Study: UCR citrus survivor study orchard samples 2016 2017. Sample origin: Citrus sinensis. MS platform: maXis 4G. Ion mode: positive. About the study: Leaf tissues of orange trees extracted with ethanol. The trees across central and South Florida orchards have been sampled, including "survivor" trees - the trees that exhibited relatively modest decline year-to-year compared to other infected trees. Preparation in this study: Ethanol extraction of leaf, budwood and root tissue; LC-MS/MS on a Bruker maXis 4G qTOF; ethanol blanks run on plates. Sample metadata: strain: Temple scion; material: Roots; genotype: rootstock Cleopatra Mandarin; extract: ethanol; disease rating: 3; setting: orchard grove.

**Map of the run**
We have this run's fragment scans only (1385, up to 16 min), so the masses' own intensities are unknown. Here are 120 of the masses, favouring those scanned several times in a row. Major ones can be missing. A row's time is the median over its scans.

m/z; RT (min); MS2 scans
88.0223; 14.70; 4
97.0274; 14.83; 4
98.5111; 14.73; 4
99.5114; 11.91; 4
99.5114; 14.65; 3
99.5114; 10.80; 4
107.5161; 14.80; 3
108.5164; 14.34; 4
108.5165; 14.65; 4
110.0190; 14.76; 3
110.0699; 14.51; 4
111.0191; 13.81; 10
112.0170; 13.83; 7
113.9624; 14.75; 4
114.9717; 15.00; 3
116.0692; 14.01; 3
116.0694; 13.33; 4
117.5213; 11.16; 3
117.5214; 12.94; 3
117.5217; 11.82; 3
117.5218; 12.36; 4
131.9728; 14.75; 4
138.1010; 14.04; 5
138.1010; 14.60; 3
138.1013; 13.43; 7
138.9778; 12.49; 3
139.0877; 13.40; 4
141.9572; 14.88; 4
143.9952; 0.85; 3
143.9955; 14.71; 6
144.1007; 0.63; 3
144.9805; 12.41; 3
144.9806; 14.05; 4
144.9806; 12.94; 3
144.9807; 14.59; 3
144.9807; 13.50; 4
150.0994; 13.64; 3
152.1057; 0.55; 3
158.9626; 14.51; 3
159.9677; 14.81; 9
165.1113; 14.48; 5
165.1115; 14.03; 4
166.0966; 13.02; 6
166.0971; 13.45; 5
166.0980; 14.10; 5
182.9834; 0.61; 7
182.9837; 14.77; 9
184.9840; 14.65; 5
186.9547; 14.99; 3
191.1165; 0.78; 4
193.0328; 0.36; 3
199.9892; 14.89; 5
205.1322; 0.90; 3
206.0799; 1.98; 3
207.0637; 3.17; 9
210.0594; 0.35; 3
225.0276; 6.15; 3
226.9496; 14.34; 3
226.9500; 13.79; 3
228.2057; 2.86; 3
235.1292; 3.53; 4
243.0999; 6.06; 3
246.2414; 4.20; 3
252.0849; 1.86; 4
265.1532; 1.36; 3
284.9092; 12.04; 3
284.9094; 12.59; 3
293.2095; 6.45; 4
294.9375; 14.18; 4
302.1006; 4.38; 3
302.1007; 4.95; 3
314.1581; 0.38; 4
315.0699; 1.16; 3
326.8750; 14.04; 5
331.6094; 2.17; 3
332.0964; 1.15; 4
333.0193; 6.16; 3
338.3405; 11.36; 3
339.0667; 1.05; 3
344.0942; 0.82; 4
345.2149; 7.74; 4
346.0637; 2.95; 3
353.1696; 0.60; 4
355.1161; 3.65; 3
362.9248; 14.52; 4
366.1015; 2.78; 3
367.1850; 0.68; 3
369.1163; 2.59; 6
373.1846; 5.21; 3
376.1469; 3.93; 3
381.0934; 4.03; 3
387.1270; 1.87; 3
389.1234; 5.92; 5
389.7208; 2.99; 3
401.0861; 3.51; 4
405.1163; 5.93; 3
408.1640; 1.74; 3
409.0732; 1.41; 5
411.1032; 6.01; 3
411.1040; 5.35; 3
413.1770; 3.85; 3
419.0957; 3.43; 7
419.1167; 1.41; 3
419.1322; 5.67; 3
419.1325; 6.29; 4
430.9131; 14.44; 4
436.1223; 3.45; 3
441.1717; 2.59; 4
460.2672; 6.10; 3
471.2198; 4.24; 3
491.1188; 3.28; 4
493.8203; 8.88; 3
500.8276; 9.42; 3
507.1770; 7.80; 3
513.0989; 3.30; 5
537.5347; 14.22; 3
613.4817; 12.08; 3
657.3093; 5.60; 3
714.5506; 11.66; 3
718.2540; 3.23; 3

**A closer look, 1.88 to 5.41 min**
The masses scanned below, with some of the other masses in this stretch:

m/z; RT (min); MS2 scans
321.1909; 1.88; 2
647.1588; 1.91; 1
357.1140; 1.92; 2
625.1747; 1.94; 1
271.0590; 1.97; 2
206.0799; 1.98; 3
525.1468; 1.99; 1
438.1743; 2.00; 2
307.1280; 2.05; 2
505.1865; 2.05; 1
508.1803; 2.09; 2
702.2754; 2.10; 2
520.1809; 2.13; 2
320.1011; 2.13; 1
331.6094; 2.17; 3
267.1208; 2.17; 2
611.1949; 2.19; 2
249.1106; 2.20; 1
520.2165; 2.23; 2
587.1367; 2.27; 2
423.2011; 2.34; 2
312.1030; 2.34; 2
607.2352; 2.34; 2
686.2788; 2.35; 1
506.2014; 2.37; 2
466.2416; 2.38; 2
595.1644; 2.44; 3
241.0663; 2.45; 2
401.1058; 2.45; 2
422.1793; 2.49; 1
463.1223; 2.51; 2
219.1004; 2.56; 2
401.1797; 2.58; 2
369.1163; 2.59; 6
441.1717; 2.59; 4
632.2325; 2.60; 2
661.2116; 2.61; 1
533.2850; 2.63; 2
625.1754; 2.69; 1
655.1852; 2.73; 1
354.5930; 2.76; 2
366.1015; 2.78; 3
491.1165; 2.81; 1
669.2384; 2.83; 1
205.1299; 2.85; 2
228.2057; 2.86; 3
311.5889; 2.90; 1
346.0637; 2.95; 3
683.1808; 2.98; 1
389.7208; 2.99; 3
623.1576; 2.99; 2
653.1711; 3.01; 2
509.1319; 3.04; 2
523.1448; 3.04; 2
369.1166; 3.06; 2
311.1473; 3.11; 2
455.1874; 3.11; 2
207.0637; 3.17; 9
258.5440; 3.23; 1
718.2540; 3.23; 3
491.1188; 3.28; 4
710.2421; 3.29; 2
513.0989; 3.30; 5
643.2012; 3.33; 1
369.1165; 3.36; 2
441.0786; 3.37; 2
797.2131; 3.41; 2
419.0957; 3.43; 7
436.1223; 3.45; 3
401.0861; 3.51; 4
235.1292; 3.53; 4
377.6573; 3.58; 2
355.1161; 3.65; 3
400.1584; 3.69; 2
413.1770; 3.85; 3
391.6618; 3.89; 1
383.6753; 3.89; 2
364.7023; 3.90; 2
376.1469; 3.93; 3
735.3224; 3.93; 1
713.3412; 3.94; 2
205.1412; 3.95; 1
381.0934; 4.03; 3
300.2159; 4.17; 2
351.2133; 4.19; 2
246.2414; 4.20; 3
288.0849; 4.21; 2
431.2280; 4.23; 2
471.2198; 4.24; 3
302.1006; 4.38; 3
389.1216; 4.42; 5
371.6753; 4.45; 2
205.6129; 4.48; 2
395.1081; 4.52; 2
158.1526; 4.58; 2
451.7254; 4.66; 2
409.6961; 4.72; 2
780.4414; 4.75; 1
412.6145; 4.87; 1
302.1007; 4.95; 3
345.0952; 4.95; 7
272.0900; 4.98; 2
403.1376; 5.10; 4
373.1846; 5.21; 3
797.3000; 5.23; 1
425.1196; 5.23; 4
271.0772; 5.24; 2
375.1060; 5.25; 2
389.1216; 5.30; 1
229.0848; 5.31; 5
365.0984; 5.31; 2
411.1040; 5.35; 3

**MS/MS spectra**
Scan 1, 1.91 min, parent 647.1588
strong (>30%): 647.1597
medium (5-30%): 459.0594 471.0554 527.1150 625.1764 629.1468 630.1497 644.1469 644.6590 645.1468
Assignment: Best ion formula, uncertain: C28H32NaO16+. Estimated probability 0.84.
Annotated peaks:
  m/z 471.0554 C20H16NaO12+ (loss of C8H16O4)
  m/z 629.1468 C28H30NaO15+ (loss of H2O)
  m/z 647.1597 C28H32NaO16+ precursor

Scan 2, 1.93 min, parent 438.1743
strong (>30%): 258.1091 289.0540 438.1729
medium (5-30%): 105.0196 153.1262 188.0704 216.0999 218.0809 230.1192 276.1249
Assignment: Best ion formula, uncertain: C21H28NO9+. This scan alone may not settle the call. Estimated probability 0.84.
Annotated peaks:
  m/z 153.1262 C10H17O+
  m/z 188.0704 C11H10NO2+
  m/z 216.0999 C13H14NO2+
  m/z 218.0809 C12H12NO3+
  m/z 230.1192 C14H16NO2+
  m/z 276.1249 C15H18NO4+ (loss of C6H10O5)
  m/z 289.0540 C11H13O9+ (loss of C10H15N)
  m/z 438.1729 C21H28NO9+ precursor

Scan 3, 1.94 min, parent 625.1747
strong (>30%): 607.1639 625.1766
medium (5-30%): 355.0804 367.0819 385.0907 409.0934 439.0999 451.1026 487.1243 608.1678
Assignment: Composition C28H33O16+; not identified further. Estimated probability 0.99.
Annotated peaks:
  m/z 355.0804 C19H15O7+
  m/z 367.0819 C20H15O7+
  m/z 385.0907 C20H17O8+
  m/z 409.0934 C15H21O13+
  m/z 607.1639 C28H31O15+ (loss of H2O)
  m/z 625.1766 C28H33O16+ precursor

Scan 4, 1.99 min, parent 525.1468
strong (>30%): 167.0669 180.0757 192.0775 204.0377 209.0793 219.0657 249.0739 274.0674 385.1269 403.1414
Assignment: [2M+Na]+ of C12H13NO5; best candidate, uncertain: n-carboxyacetyl-d-phenylalanine, O=C(O)CC(=O)NC(Cc1ccccc1)C(=O)O. Estimated probability 0.69. Likely class: Carboxylic acids and derivatives. This ion alone may not settle the call.
Annotated peaks:
  m/z 192.0775 C12H11NNa+
  m/z 219.0657 C12H11O4+
  m/z 274.0674 C12H13NNaO5+
  m/z 403.1414 C21H23O8+ (loss of C3H3N2NaO2)

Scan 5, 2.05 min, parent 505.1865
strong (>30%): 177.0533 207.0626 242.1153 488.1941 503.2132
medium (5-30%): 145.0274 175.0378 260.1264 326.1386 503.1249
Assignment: Best ion formula, uncertain: C22H33O13+. This scan alone may not settle the call. Some main peaks are unassigned, so the spectrum may be mixed.

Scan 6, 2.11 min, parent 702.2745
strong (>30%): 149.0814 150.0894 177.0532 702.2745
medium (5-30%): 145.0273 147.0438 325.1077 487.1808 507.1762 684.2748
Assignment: Formula candidates: C38H44ClF3NO6+, score 0.84. If right, neutral C38H43ClF3NO6, [M+H]+. Under C38H44ClF3NO6+: assigned ions: 684.2748 C38H42ClF3NO5+, 149.0814 C6H13O4+, 145.0273 C9H5O2+. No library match.

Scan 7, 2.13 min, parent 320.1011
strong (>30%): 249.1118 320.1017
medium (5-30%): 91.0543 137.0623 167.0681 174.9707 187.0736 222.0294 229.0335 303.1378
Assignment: By mass alone: 91.0543 C7H7+. Commonly read as 91.0543 (benzyl or tropylium), though other structures fit. No confident formula. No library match.

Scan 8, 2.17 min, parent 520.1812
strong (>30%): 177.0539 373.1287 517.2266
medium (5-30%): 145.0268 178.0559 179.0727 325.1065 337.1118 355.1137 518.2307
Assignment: Likely formula C25H29NO11 ([M+H]+, ion C25H30NO11+). Estimated probability 0.93. Likely class: Carboxylic acids and derivatives.
Chance of each structure for C25H29NO11 [M+H]+:
  COc1cc(C(O)C(CO)Oc2ccc(C=CC(=O)NC(CCC(=O)O)C(=O)O)cc2OC)ccc1O (in silico), p=0.21
  none of these, p=0.79
Annotated peaks:
  m/z 145.0268 C9H5O2+
  m/z 177.0539 C10H9O3+
  m/z 325.1065 C19H17O5+ (loss of C6H13NO6)
  m/z 337.1118 C13H21O10+ (loss of C12H9NO)
  m/z 373.1287 C20H21O7+ (loss of C5H9NO4)

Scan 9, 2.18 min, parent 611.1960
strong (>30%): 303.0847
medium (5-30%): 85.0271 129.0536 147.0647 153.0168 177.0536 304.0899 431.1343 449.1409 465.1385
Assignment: Neohesperidin, COc1ccc(C2CC(=O)c3c(O)cc(OC4OC(CO)C(O)C(O)C4OC4OC(C)C(O)C(O)C4O)cc3O2)cc1O or a close isomer (C28H34O15, [M+H]+). Estimated probability 0.95.
Annotated peaks:
  m/z 85.0271 C4H5O2+
  m/z 129.0536 C6H9O3+
  m/z 147.0647 C6H11O4+
  m/z 153.0168 C7H5O4+
  m/z 177.0536 C10H9O3+
  m/z 303.0847 C16H15O6+
  m/z 431.1343 C22H23O9+ (loss of C6H12O6)
  m/z 449.1409 C22H25O10+ (loss of C6H10O5)
  m/z 465.1385 C22H25O11+ (loss of C6H10O4)

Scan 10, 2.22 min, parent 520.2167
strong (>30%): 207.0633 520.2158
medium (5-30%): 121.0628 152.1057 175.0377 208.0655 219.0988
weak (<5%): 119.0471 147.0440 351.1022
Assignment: Likely formula C26H33NO10 ([M+H]+, ion C26H34NO10+). Estimated probability 0.95. Likely class: Cinnamic acids and derivatives.
Chance of each structure for C26H33NO10 [M+H]+:
  CNCCc1ccc(OC2OC(COC(=O)C=Cc3cc(OC)c(O)c(OC)c3)C(O)C(O)C2O)cc1 (in silico), p=0.21
  none of these, p=0.79
Annotated peaks:
  m/z 147.0440 C9H7O2+
  m/z 152.1057 C9H14NO+
  m/z 175.0377 C10H7O3+
  m/z 207.0633 C11H11O4+
  m/z 520.2158 C26H34NO10+ precursor

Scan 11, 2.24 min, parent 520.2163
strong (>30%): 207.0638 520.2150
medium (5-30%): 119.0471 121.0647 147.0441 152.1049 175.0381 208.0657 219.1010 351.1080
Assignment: Composition C26H34NO10+; not identified further. Estimated probability 0.99.
Annotated peaks:
  m/z 121.0647 C8H9O+
  m/z 147.0441 C9H7O2+
  m/z 175.0381 C10H7O3+
  m/z 207.0638 C11H11O4+
  m/z 219.1010 C13H15O3+
  m/z 351.1080 C17H19O8+ (loss of C9H15NO2)
  m/z 520.2150 C26H34NO10+ precursor

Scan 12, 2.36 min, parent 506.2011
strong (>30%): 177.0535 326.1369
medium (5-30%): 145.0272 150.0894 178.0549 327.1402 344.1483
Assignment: Likely formula C25H31NO10 ([M+H]+, ion C25H32NO10+). Estimated probability 0.99. Likely class: Fatty Acyls.
Annotated peaks:
  m/z 145.0272 C9H5O2+
  m/z 177.0535 C10H9O3+
  m/z 326.1369 C19H20NO4+ (loss of C6H12O6)
  m/z 344.1483 C19H22NO5+ (loss of C6H10O5)

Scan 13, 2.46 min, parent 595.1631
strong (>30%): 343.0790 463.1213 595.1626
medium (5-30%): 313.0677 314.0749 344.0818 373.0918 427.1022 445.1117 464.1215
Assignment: Composition C27H31O15+; not identified further. Estimated probability 1.00. Likely class: Flavonoids.
Annotated peaks:
  m/z 313.0677 C17H13O6+
  m/z 343.0790 C18H15O7+
  m/z 373.0918 C19H17O8+
  m/z 427.1022 C22H19O9+ (loss of C5H12O6)
  m/z 445.1117 C22H21O10+ (loss of C5H10O5)
  m/z 463.1213 C22H23O11+ (loss of C5H8O4)
  m/z 595.1626 C27H31O15+ precursor

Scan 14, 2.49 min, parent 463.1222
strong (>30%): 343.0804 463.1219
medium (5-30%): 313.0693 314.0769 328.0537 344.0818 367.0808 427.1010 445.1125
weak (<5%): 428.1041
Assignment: Composition C22H23O11+; not identified further. Estimated probability 1.00.
Annotated peaks:
  m/z 313.0693 C17H13O6+ (loss of C5H10O5)
  m/z 343.0804 C18H15O7+ (loss of C4H8O4)
  m/z 367.0808 C20H15O7+
  m/z 427.1010 C22H19O9+ (loss of 2 H2O)
  m/z 445.1125 C22H21O10+ (loss of H2O)
  m/z 463.1219 C22H23O11+ precursor

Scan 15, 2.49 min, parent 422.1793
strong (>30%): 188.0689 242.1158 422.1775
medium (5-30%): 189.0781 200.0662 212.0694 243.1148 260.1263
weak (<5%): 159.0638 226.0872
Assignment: Likely formula C21H27NO8 ([M+H]+, ion C21H28NO8+). Estimated probability 0.94. Likely class: Quinolines and derivatives.
Annotated peaks:
  m/z 159.0638 C7H11O4+
  m/z 188.0689 C11H10NO2+
  m/z 212.0694 C13H10NO2+
  m/z 226.0872 C14H12NO2+ (loss of C7H16O6)
  m/z 242.1158 C15H16NO2+ (loss of C6H12O6)
  m/z 243.1148 C19H15+
  m/z 260.1263 C15H18NO3+ (loss of C6H10O5)
  m/z 422.1775 C21H28NO8+ precursor

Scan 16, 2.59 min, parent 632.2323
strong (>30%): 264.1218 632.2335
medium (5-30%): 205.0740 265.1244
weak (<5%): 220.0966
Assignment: Formula candidates: C24H43NO16P+, score 0.12. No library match.

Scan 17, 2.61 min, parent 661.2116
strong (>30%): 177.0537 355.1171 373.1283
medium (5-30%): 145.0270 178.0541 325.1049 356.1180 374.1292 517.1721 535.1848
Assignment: Composition C32H37O15+; not identified further. Estimated probability 0.98.
Annotated peaks:
  m/z 145.0270 C9H5O2+
  m/z 177.0537 C10H9O3+
  m/z 325.1049 C19H17O5+
  m/z 355.1171 C20H19O6+
  m/z 373.1283 C20H21O7+
  m/z 517.1721 C26H29O11+ (loss of C6H8O4)
  m/z 535.1848 C26H31O12+ (loss of C6H6O3)

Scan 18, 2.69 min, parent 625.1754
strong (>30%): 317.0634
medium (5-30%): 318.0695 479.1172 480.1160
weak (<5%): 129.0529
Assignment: Putatively isorhamnetin-3-O-rutinoside (C28H32O16, [M+H]+): COc1cc(-c2oc3cc(O)cc(O)c3c(=O)c2OC2OC(COC3OC(C)C(O)C(O)C3O)C(O)C(O)C2O)ccc1O Regioisomers cannot be ruled out by MS2.
Annotated peaks:
  m/z 317.0634 C16H13O7+
  m/z 479.1172 C22H23O12+ (loss of C6H10O4)

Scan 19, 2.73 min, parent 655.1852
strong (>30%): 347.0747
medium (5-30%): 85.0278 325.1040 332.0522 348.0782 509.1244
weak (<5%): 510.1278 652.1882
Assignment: Composition C29H35O17+; not identified further. Estimated probability 1.00. Likely class: Flavonoids.
Annotated peaks:
  m/z 85.0278 C4H5O2+
  m/z 325.1040 C19H17O5+
  m/z 347.0747 C17H15O8+
  m/z 509.1244 C23H25O13+ (loss of C6H10O4)

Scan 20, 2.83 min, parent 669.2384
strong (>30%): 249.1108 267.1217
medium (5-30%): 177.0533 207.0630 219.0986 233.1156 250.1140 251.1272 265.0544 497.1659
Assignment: Likely formula C31H40O16 ([M+H]+, ion C31H41O16+). Estimated probability 0.94.
Chance of each structure for C31H40O16 [M+H]+:
  COc1cc(C2c3c(cc(OC)c(O)c3OC)CC(CO)C2COC2OC(COC(=O)CC(=O)O)C(O)C(O)C2O)cc(OC)c1O (in silico), p=0.16
  COc1cc(C2c3c(cc(OC)c(O)c3OC)CC(COC3OC(COC(=O)CC(=O)O)C(O)C(O)C3O)C2CO)cc(OC)c1O (in silico), p=0.04
  none of these, p=0.80
Annotated peaks:
  m/z 177.0533 C10H9O3+
  m/z 233.1156 C14H17O3+
  m/z 249.1108 C14H17O4+
  m/z 251.1272 C14H19O4+
  m/z 265.0544 C9H13O9+
  m/z 267.1217 C14H19O5+
  m/z 497.1659 C23H29O12+ (loss of C8H12O4)

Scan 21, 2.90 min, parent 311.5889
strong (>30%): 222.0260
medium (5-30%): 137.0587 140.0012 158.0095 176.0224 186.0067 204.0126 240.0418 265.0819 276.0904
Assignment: No confident formula. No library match.

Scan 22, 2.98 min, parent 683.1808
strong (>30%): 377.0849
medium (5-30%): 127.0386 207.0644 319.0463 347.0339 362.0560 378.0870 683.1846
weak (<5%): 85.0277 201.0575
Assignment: Likely formula C30H34O18 ([M+H]+, ion C30H35O18+). Estimated probability 0.91.
Annotated peaks:
  m/z 85.0277 C4H5O2+
  m/z 127.0386 C6H7O3+
  m/z 207.0644 C11H11O4+
  m/z 319.0463 C15H11O8+
  m/z 377.0849 C18H17O9+
  m/z 683.1846 C30H35O18+ precursor

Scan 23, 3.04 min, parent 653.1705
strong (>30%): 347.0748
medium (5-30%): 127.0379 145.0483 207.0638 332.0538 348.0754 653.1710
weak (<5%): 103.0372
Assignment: Composition C29H33O17+; not identified further. Estimated probability 1.00.
Annotated peaks:
  m/z 127.0379 C6H7O3+
  m/z 145.0483 C6H9O4+
  m/z 207.0638 C11H11O4+
  m/z 347.0748 C17H15O8+
  m/z 653.1710 C29H33O17+ precursor

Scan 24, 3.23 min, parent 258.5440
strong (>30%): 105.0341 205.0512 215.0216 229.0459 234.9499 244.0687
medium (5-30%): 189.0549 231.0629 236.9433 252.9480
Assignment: No confident formula. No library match.

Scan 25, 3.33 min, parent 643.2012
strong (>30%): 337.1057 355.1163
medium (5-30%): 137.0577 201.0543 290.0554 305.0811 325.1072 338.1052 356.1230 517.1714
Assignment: Composition C32H35O14+; not identified further. Estimated probability 0.98.
Annotated peaks:
  m/z 201.0543 C12H9O3+
  m/z 305.0811 C19H13O4+
  m/z 325.1072 C19H17O5+
  m/z 337.1057 C20H17O5+
  m/z 355.1163 C20H19O6+
  m/z 517.1714 C26H29O11+ (loss of C6H6O3)

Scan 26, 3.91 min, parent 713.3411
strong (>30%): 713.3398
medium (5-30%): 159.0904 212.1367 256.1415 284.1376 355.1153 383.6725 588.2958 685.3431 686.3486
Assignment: Likely formula C37H44N8O7 ([M+H]+, ion C37H45N8O7+). Estimated probability 0.96. Likely class: Carboxylic acids and derivatives.
Chance of each structure for C37H44N8O7 [M+H]+:
  CC1NC(=O)CNC(=O)CNC(=O)C(Cc2ccccc2)NC(=O)C(Cc2c[nH]c3ccccc23)NC(=O)C2CCCN2C(=O)C2CCCN2C1=O (in silico), p=0.21
  none of these, p=0.79
Annotated peaks:
  m/z 159.0904 C10H11N2+
  m/z 212.1367 C5H18N5O4+
  m/z 685.3431 C36H45N8O6+ (loss of CO)
  m/z 713.3398 C37H45N8O7+ precursor

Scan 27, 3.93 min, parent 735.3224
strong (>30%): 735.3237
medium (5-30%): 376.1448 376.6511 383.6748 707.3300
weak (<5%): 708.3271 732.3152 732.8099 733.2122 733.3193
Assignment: Appears at about the same time as scan 26, and together they fit one molecule, C37H44N8O7, as [M+H]+ there and [M+Na]+ here. Tentatively Citrusin II, CC1NC(=O)C2CCCN2C(=O)CNC(=O)CNC(=O)C(Cc2c[nH]c3ccccc23)NC(=O)C(Cc2ccccc2)NC(=O)C2CCCN2C1=O or a related isomer (C37H44N8O7, [M+Na]+). This scan alone may not settle the call. Estimated probability 0.51.
Annotated peaks:
  m/z 707.3300 C36H44N8NaO6+ (loss of CO)
  m/z 735.3237 C37H44N8NaO7+ precursor

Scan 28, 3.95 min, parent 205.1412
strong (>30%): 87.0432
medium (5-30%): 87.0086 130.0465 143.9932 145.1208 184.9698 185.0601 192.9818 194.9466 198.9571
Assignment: By mass alone: 87.0432 C4H7O2+. No confident formula. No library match.

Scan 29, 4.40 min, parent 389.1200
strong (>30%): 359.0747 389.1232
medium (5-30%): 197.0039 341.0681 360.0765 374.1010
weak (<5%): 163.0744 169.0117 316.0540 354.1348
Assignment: Likely formula C20H20O8 ([M+H]+, ion C20H21O8+). Estimated probability 0.86. Likely class: Flavonoids. This scan alone may not settle the call.
Annotated peaks:
  m/z 163.0744 C10H11O2+
  m/z 169.0117 C7H5O5+
  m/z 341.0681 C18H13O7+
  m/z 359.0747 C18H15O8+ (loss of C2H6)
  m/z 389.1232 C20H21O8+ precursor

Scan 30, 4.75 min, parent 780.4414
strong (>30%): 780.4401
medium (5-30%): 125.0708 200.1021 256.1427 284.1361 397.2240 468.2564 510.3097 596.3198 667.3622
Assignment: Likely formula C39H57N9O8 ([M+H]+, ion C39H58N9O8+). Estimated probability 0.91.
Annotated peaks:
  m/z 125.0708 C6H9N2O+
  m/z 200.1021 C8H14N3O3+
  m/z 667.3622 C38H47N6O5+
  m/z 780.4401 C39H58N9O8+ precursor

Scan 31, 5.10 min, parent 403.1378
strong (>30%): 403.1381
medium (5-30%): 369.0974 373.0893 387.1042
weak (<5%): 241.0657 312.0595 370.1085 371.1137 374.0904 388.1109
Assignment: Likely Nobiletin, COc1ccc(-c2cc(=O)c3c(OC)c(OC)c(OC)c(OC)c3o2)cc1OC or a close isomer (C21H22O8, [M+H]+). Estimated probability 0.81.
Chance of each structure for C21H22O8 [M+H]+:
  Nobiletin, COc1ccc(-c2cc(=O)c3c(OC)c(OC)c(OC)c(OC)c3o2)cc1OC, p=0.27
  2-(2,6-dimethoxyphenyl)-5,6,7,8-tetramethoxychromen-4-one, COc1cccc(OC)c1-c1cc(=O)c2c(OC)c(OC)c(OC)c(OC)c2o1, p=0.05
  6,7,8-trimethoxy-2-(2,3,4-trimethoxyphenyl)chromen-4-one, COc1ccc(-c2cc(=O)c3cc(OC)c(OC)c(OC)c3o2)c(OC)c1OC, p=0.05
  COc1ccc(-c2cc(=O)c3c(OC)c(OC)c(OC)cc3o2)c(OC)c1OC (in silico), p=0.04
  none of these, p=0.59
Annotated peaks:
  m/z 369.0974 C20H17O7+
  m/z 371.1137 C20H19O7+ (loss of CH4O)
  m/z 373.0893 C19H17O8+ (loss of C2H6)
  m/z 387.1042 C20H19O8+ (loss of CH4)
  m/z 403.1381 C21H23O8+ precursor

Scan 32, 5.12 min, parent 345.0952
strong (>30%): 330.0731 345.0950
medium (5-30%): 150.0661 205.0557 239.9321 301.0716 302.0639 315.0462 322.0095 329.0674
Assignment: Composition C18H17O7+; not identified further. This scan alone may not settle the call.

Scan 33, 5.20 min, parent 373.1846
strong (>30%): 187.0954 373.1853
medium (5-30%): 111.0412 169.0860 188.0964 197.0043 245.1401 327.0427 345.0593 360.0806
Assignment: Composition C18H29O8+; not identified further. This scan alone may not settle the call.

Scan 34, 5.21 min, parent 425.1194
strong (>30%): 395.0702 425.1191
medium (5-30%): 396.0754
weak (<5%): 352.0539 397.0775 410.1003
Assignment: Likely formula C21H22O8 ([M+Na]+, ion C21H22NaO8+). This scan alone may not settle the call. Estimated probability 0.82.
Annotated peaks:
  m/z 395.0702 C19H16NaO8+ (loss of C2H6)
  m/z 425.1191 C21H22NaO8+ precursor

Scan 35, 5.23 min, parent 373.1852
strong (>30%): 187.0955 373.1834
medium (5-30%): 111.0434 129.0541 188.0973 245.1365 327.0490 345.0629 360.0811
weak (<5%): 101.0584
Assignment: Best ion formula, uncertain: C18H29O8+. Estimated probability 0.53.
Annotated peaks:
  m/z 101.0584 C5H9O2+
  m/z 111.0434 C6H7O2+
  m/z 129.0541 C6H9O3+
  m/z 187.0955 C9H15O4+ (loss of C9H14O4)
  m/z 245.1365 C12H21O5+ (loss of C6H8O3)
  m/z 373.1834 C18H29O8+ precursor

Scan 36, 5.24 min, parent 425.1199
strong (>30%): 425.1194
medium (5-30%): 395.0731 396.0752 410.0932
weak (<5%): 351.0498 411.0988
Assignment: Likely formula C21H22O8 ([M+Na]+, ion C21H22NaO8+). This scan alone may not settle the call. Estimated probability 0.84.
Annotated peaks:
  m/z 351.0498 C17H12NaO7+ (loss of C4H10O)
  m/z 395.0731 C19H16NaO8+ (loss of C2H6)
  m/z 425.1194 C21H22NaO8+ precursor

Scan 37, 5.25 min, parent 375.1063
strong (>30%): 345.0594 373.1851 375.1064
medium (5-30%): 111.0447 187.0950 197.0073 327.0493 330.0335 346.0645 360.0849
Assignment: Tentatively Gardenin D, COc1ccc(-c2cc(=O)c3c(O)c(OC)c(OC)c(OC)c3o2)cc1O or a related isomer (C19H18O8, [M+H]+). Estimated probability 0.51. Likely class: Flavonoids.
Annotated peaks:
  m/z 111.0447 C6H7O2+
  m/z 197.0073 C8H5O6+ (loss of C11H14O2)
  m/z 327.0493 C17H11O7+
  m/z 345.0594 C17H13O8+ (loss of C2H6)
  m/z 375.1064 C19H19O8+ precursor

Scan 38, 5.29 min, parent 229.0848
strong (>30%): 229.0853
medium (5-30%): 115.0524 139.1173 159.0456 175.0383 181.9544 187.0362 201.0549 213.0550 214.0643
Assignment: Best ion formula, uncertain: C14H13O3+.

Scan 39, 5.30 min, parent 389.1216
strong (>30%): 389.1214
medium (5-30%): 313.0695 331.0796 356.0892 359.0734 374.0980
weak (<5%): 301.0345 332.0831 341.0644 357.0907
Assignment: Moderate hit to Artemetin, COc1ccc(-c2oc3cc(OC)c(OC)c(O)c3c(=O)c2OC)cc1OC; C20H20O8 as [M+H]+. The formula is firmer than the structure.
Annotated peaks:
  m/z 301.0345 C15H9O7+ (loss of C5H12O)
  m/z 313.0695 C17H13O6+ (loss of C3H8O2)
  m/z 331.0796 C17H15O7+ (loss of C3H6O)
  m/z 341.0644 C18H13O7+
  m/z 359.0734 C18H15O8+ (loss of C2H6)
  m/z 389.1214 C20H21O8+ precursor

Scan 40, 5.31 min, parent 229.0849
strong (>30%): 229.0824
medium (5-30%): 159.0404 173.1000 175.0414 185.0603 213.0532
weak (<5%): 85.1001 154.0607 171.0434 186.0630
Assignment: No confident formula. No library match.

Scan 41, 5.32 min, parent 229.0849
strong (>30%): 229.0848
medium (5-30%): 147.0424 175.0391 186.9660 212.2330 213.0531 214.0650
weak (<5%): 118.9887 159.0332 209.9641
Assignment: Best ion formula, uncertain: C14H13O3+.

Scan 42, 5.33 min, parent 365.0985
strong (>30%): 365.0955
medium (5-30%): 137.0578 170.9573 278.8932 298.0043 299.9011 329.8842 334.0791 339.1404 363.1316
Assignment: Best ion formula, uncertain: C19H18NaO6+. This scan alone may not settle the call.

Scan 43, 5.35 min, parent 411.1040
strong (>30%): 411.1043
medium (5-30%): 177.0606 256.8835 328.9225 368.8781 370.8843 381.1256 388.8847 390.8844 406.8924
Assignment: Appears at about the same time as scan 39, and together they fit one molecule, C20H20O8, as [M+H]+ there and [M+Na]+ here. So this ion is probably C20H20NaO8+.

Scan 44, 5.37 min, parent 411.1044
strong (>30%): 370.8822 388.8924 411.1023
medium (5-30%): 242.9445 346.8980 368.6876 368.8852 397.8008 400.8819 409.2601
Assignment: Elutes with scan 39, and the two masses fit one molecule, C20H20O8, as [M+H]+ there and [M+Na]+ here. The ion is then C20H20NaO8+.

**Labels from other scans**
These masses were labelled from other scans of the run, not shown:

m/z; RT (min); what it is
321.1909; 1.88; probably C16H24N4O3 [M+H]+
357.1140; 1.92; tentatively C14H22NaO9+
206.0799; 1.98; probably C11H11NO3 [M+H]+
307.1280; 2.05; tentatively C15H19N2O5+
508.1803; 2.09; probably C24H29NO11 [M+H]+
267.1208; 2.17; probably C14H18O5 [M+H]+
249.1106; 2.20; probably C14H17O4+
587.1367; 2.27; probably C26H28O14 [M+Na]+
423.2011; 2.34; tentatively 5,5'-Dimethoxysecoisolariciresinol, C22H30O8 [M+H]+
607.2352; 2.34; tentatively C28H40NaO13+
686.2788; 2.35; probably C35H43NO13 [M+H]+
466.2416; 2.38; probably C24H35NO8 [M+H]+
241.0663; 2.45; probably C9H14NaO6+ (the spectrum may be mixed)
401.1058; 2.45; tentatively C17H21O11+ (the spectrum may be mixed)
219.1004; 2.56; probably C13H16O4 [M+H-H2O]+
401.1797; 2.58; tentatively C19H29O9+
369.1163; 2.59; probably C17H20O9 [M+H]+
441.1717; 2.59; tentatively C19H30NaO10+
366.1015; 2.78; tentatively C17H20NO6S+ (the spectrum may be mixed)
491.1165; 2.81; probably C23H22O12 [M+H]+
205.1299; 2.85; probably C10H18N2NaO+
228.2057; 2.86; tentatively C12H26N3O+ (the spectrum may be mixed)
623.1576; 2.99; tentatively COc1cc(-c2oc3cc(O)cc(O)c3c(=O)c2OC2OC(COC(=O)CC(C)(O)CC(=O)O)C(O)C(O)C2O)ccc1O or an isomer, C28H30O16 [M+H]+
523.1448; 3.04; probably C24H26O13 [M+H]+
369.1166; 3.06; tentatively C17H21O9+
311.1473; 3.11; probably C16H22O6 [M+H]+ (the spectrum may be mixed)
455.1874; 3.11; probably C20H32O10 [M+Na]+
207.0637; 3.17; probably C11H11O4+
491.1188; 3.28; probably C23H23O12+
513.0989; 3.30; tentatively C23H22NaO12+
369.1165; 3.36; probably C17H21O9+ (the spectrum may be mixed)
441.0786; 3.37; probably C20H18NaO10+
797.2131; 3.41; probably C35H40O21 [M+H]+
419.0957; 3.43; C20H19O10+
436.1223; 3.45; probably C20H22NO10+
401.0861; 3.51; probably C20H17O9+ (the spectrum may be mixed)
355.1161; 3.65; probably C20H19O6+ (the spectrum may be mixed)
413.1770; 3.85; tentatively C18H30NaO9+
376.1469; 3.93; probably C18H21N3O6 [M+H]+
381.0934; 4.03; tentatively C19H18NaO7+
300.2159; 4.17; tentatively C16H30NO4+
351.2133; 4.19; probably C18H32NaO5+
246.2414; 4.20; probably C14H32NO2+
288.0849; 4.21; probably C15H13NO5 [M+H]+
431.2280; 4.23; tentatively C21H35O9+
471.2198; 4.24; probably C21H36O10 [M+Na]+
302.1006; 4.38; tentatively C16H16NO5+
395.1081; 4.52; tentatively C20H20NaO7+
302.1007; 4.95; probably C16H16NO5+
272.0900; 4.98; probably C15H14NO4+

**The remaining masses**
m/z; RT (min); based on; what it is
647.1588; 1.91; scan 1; tentatively C28H32NaO16+
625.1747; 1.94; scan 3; C28H33O16+
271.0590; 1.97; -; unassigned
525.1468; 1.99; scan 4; tentatively n-carboxyacetyl-d-phenylalanine, C12H13NO5 [2M+Na]+
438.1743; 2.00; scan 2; tentatively C21H28NO9+
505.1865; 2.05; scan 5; tentatively C22H33O13+ (the spectrum may be mixed)
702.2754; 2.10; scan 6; unassigned
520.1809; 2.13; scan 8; probably C25H29NO11 [M+H]+
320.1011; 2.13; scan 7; unassigned
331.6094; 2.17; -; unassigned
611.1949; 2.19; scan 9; Neohesperidin or an isomer, C28H34O15 [M+H]+
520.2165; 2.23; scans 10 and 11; probably C26H33NO10 [M+H]+
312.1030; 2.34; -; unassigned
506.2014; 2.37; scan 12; probably C25H31NO10 [M+H]+
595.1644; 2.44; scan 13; C27H31O15+
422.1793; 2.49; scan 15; probably C21H27NO8 [M+H]+
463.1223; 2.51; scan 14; C22H23O11+
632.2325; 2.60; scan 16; unassigned
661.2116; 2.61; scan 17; C32H37O15+
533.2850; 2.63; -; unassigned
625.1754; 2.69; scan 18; putatively isorhamnetin-3-O-rutinoside or an isomer, C28H32O16 [M+H]+
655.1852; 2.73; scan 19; C29H35O17+
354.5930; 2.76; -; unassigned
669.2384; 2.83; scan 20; probably C31H40O16 [M+H]+
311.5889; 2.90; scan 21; unassigned
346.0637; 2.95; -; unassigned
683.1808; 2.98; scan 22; probably C30H34O18 [M+H]+
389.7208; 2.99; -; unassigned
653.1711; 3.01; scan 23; C29H33O17+
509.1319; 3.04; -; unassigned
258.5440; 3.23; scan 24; unassigned
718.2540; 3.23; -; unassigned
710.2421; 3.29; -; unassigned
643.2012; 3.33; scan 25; C32H35O14+
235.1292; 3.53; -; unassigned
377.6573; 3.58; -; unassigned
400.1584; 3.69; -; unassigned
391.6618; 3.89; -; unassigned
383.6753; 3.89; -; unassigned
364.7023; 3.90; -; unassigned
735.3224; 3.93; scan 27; tentatively Citrusin II or an isomer, C37H44N8O7 [M+Na]+
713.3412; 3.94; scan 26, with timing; probably [M+H]+ of the molecule that gives 735.3224 (tentatively Citrusin II or an isomer)
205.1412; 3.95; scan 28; unassigned
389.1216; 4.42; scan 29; probably C20H20O8 [M+H]+
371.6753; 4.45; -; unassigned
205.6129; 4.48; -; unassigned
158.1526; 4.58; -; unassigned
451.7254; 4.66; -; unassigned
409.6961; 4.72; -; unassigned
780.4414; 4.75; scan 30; probably C39H57N9O8 [M+H]+
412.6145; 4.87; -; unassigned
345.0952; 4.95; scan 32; probably C18H17O7+
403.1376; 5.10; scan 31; likely Nobiletin or an isomer, C21H22O8 [M+H]+
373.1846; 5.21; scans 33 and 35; probably C18H29O8+
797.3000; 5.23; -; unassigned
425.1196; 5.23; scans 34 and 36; probably C21H22O8 [M+Na]+
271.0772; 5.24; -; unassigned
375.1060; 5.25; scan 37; tentatively Gardenin D or an isomer, C19H18O8 [M+H]+
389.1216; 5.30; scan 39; tentatively Artemetin or an isomer, C20H20O8 [M+H]+
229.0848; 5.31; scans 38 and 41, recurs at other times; tentatively C14H13O3+ (perhaps background, or a peak's tail)
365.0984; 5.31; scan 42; tentatively C19H18NaO6+
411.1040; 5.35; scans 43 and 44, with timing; probably [M+Na]+ of the molecule that gives 389.1216 (tentatively Artemetin or an isomer)

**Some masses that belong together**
- At 3.93 min, 2 masses probably come from one molecule, tentatively Citrusin II or an isomer (C37H44N8O7): 735.3224 [M+Na]+ and 713.3412 [M+H]+.
- At 5.30 min, 2 masses probably come from one molecule, tentatively Artemetin or an isomer (C20H20O8): 389.1216 [M+H]+ and 411.1040 [M+Na]+.